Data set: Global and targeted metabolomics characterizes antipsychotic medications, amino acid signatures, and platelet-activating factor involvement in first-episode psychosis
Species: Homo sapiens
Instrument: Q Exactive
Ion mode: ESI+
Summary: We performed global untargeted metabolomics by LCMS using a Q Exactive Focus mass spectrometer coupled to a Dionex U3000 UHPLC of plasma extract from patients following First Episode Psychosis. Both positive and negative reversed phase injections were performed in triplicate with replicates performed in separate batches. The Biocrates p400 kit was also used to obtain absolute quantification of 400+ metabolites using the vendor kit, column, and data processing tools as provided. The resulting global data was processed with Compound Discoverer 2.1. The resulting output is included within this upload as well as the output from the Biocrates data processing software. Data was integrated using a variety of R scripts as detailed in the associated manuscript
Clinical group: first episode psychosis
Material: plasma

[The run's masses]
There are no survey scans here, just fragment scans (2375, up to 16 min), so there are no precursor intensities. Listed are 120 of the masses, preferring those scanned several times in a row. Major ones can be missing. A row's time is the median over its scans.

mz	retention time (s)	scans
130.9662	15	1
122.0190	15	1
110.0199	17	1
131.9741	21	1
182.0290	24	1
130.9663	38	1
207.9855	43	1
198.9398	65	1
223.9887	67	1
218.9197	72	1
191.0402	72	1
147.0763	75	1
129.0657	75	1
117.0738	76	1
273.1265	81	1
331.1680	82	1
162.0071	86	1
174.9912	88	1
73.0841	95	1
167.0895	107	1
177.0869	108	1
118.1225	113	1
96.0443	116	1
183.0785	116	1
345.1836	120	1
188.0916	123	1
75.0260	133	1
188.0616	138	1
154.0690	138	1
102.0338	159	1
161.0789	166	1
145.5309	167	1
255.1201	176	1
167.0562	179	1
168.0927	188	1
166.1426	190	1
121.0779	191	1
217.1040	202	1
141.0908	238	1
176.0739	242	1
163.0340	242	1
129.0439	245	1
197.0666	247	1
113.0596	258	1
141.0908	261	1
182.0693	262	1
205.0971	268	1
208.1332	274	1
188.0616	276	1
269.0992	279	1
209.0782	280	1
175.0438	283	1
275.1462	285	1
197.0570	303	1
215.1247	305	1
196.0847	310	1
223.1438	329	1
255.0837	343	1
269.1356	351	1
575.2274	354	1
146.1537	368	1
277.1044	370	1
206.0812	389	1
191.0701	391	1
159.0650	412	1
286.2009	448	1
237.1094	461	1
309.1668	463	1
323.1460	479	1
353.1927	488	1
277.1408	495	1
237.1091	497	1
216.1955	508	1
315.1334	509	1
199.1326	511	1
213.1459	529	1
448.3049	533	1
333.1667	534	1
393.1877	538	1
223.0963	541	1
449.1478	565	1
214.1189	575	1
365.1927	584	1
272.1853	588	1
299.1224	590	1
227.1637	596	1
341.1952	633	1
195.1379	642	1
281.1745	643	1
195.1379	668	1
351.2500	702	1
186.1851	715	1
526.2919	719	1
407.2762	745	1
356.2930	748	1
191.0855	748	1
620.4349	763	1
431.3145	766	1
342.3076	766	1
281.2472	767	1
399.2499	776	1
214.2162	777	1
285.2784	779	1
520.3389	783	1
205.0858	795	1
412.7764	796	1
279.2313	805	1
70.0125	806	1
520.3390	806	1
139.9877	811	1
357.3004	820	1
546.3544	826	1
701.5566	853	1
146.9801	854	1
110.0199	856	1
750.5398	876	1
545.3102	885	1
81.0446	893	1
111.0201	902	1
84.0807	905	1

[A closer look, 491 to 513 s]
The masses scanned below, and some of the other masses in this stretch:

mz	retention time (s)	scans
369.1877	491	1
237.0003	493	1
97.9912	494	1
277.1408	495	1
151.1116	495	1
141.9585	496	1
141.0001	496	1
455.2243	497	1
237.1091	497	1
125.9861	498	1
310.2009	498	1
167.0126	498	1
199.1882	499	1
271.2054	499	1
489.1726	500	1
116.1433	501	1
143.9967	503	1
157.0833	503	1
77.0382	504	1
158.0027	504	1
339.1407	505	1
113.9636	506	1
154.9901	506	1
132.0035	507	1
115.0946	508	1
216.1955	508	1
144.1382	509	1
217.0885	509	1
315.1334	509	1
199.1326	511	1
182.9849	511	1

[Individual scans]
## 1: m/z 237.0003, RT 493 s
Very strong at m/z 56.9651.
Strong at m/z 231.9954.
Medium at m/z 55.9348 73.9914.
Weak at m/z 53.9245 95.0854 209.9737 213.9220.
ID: Likely inorganic or metal-containing ion. Estimated probability 0.80.

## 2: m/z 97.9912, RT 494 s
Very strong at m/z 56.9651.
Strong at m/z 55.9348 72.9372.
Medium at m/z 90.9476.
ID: Likely inorganic or metal-containing ion. Estimated probability 0.80.

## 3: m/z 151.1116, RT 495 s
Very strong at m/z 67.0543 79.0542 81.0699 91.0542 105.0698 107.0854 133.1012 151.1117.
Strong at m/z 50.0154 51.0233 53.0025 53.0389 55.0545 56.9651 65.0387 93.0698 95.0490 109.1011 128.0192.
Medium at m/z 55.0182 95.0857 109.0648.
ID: Likely formula C10H14O ([M+H]+, ion C10H15O+). Estimated probability 0.84.
Peak formulas, by exact mass:
151.1117 precursor
133.1012 C10H13+
109.1011 C8H13+
109.0648 C7H9O+
107.0854 C8H11+
105.0698 C8H9+
95.0857 C7H11+
95.0490 C6H7O+
93.0698 C7H9+
91.0542 C7H7+
81.0699 C6H9+
79.0542 C6H7+
67.0543 C5H7+
65.0387 C5H5+
55.0545 C4H7+
55.0182 C3H3O+
53.0389 C4H5+
53.0025 C3HO+
51.0233 C4H3+
50.0154 C4H2+•

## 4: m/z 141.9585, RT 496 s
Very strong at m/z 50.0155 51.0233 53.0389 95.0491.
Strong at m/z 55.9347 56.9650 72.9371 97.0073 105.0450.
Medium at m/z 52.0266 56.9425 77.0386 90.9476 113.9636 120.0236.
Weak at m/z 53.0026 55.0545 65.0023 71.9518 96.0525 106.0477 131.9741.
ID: Reads as iron adduct ion (FeC3H4NO2+). Estimated probability 0.97.

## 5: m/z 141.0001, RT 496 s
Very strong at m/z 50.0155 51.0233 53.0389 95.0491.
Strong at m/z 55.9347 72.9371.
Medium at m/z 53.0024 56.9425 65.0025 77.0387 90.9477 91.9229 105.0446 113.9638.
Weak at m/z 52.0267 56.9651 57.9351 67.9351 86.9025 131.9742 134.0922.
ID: The ion is C6H5O2S+. Estimated probability 1.00. Likely class: Benzene and substituted derivatives.
Peak formulas, by exact mass:
77.0387 C6H5+
65.0025 C4HO+
53.0389 C4H5+
53.0024 C3HO+
51.0233 C4H3+
50.0155 C4H2+•

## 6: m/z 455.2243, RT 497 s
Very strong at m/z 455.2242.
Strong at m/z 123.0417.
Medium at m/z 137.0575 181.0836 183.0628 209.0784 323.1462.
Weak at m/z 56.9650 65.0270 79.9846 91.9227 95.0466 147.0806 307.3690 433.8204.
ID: Ion formula probably C21H36NaO9+. Estimated probability 0.86.
Peak formulas, by exact mass:
455.2242 precursor
323.1462 C15H24NaO6+
209.0784 C9H14NaO4+
183.0628 C7H12NaO4+
181.0836 C8H14NaO3+
147.0806 C10H11O+
137.0575 C6H10NaO2+
123.0417 C5H8NaO2+
95.0466 C4H8NaO+

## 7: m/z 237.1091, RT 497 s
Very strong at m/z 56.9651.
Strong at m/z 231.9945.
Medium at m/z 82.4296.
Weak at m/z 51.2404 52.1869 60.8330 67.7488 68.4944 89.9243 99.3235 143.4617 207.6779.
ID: Ion formula probably C8H17N2O6+. Another ion of the same compound would help confirm this. Some main peaks are unassigned, so the spectrum may be mixed.

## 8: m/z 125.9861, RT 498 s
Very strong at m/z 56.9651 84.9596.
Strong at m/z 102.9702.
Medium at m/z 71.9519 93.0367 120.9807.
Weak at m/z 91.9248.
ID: Likely inorganic or metal-containing ion. Estimated probability 0.80.

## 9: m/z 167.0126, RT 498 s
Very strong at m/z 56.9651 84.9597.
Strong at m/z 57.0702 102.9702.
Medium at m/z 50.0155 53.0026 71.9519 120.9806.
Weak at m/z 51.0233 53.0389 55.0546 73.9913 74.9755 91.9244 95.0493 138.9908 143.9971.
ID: Likely inorganic or metal-containing ion. Estimated probability 0.80.

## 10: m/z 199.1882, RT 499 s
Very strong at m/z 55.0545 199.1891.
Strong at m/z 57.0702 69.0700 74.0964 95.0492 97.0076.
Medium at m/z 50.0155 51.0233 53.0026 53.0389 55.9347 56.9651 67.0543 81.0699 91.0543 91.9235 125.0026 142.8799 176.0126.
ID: Likely formula C12H23NO ([M+H]+, ion C12H24NO+). What was isolated is the M+1 isotope of that ion. Estimated probability 0.85.

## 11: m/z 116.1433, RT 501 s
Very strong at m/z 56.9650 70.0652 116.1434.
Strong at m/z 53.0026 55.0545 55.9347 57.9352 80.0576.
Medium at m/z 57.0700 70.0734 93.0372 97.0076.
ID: Neutral losses: C3H9N to 57.0700. Low-mass fragments fit 57.0700 C4H9+.

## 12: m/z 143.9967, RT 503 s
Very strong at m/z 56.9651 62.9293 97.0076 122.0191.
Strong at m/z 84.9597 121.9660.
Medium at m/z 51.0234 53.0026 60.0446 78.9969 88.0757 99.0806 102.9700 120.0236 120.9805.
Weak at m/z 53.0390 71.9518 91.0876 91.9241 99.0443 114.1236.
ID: Likely inorganic or metal-containing ion. This scan alone may not settle the call. Estimated probability 0.78.

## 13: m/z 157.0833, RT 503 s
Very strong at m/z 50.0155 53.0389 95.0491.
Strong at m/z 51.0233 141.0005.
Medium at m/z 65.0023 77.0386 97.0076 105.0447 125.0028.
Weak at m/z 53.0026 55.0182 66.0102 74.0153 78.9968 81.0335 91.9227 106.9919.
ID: Ion formula probably C6H14NaO3+. This spectrum alone may not be enough to confirm it.

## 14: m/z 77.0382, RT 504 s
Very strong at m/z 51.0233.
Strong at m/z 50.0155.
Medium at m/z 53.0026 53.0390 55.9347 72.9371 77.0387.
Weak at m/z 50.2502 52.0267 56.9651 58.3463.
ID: Ion formula probably C6H5+. Estimated probability 0.67.
Peak formulas, by exact mass:
77.0387 precursor
51.0233 C4H3+
50.0155 C4H2+•
Chance of each structure for C6H6O [M+H-H2O]+:
Phenol, Oc1ccccc1 (40%)
other (60%)

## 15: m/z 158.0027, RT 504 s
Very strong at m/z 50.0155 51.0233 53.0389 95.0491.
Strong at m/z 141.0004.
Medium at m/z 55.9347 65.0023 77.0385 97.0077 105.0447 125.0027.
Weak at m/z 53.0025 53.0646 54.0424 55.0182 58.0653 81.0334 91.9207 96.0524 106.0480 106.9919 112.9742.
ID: Low-mass fragments fit 51.0233 C4H3+.

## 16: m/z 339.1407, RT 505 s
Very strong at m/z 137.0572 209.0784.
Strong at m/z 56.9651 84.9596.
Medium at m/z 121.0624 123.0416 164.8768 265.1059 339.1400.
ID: Likely formula C15H24O7 ([M+Na]+, ion C15H24NaO7+). Estimated probability 0.89.
Peak formulas, by exact mass:
339.1400 precursor
209.0784 C9H14NaO4+
137.0572 C6H10NaO2+
123.0416 C5H8NaO2+
121.0624 C6H10NaO+

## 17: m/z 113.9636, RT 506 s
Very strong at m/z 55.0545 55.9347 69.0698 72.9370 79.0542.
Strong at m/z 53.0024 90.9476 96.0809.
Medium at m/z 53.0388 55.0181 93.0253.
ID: Reads as iron adduct ion (FeC2H4NO+). Estimated probability 0.93.

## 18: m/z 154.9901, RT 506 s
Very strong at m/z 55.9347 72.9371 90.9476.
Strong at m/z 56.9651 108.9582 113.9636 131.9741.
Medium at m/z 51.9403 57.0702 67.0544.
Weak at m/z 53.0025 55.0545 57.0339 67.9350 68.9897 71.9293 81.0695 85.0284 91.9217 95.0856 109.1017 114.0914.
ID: Likely inorganic or metal-containing ion. Estimated probability 0.80.

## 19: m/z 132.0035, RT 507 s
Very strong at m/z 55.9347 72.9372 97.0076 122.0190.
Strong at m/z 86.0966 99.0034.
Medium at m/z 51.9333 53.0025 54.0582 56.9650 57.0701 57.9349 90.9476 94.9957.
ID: Likely inorganic or metal-containing ion. This scan alone may not settle the call. Estimated probability 0.78.

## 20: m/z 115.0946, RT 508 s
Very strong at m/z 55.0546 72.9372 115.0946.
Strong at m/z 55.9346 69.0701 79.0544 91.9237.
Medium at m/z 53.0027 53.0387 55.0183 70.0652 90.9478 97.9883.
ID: The ion is C6H12NO+. What was isolated is the M+1 isotope of that ion.

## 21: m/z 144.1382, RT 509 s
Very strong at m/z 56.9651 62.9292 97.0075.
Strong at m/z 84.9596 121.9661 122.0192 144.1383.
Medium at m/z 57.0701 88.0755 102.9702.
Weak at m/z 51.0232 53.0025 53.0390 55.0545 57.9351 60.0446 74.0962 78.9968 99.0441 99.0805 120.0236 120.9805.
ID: Likely formula C8H17NO ([M+H]+, ion C8H18NO+). Some main peaks are unassigned, so the spectrum may be mixed.

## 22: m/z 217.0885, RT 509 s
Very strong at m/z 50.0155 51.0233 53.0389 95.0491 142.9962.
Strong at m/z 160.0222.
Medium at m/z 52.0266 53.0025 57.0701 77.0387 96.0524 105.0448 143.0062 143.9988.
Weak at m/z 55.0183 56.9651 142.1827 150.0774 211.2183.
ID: Formula candidates: C10H17O3S+, score 0.55. If C10H17O3S+: assigned product ions: 95.0491 C6H7O+, 77.0387 C6H5+, 57.0701 C4H9+, 55.0183 C3H3O+, 53.0389 C4H5+, 53.0025 C3HO+, 51.0233 C4H3+.

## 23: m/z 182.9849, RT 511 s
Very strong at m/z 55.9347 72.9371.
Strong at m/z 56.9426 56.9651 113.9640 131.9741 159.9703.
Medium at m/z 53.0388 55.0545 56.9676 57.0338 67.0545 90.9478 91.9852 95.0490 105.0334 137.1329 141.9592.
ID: Likely inorganic or metal-containing ion. Estimated probability 0.80.

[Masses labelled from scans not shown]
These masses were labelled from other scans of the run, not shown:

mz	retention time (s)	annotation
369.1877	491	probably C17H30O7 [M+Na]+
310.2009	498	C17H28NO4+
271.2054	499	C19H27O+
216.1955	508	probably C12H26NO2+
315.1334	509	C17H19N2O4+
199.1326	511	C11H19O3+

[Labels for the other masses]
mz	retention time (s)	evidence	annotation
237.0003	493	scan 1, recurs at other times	probably an inorganic or metal-containing ion (perhaps background, or a peak's tail)
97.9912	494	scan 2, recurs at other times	probably an inorganic or metal-containing ion (perhaps background, or a peak's tail)
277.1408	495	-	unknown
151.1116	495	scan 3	probably C10H14O [M+H]+
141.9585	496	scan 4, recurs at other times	probably an iron adduct ion (perhaps background, or a peak's tail)
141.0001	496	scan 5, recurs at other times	C6H5O2S+ (perhaps background, or a peak's tail)
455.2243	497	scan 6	tentatively C21H36NaO9+
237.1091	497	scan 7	tentatively C8H17N2O6+ (the spectrum may be mixed)
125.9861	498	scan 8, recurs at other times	probably an inorganic or metal-containing ion (perhaps background, or a peak's tail)
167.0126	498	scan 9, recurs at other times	probably an inorganic or metal-containing ion (perhaps background, or a peak's tail)
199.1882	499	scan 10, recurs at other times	perhaps an isotope peak of C12H24NO+ (perhaps background, or a peak's tail)
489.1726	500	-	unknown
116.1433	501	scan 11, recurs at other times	unknown (perhaps background, or a peak's tail)
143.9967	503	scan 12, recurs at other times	probably an inorganic or metal-containing ion (perhaps background, or a peak's tail)
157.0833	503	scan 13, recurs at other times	tentatively C6H14NaO3+ (perhaps background, or a peak's tail)
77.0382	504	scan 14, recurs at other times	tentatively C6H5+ (perhaps background, or a peak's tail)
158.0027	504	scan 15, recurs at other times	unknown (perhaps background, or a peak's tail)
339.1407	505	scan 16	probably C15H24O7 [M+Na]+
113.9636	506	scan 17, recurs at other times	probably an iron adduct ion (perhaps background, or a peak's tail)
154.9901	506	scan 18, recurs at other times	probably an inorganic or metal-containing ion (perhaps background, or a peak's tail)
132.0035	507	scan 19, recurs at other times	probably an inorganic or metal-containing ion (perhaps background, or a peak's tail)
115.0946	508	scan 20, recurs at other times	perhaps an isotope peak of C6H12NO+ (perhaps background, or a peak's tail)
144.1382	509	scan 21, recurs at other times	probably C8H17NO [M+H]+ (the spectrum may be mixed) (perhaps background, or a peak's tail)
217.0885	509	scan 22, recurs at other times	unknown (perhaps background, or a peak's tail)
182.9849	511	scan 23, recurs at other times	probably an inorganic or metal-containing ion (perhaps background, or a peak's tail)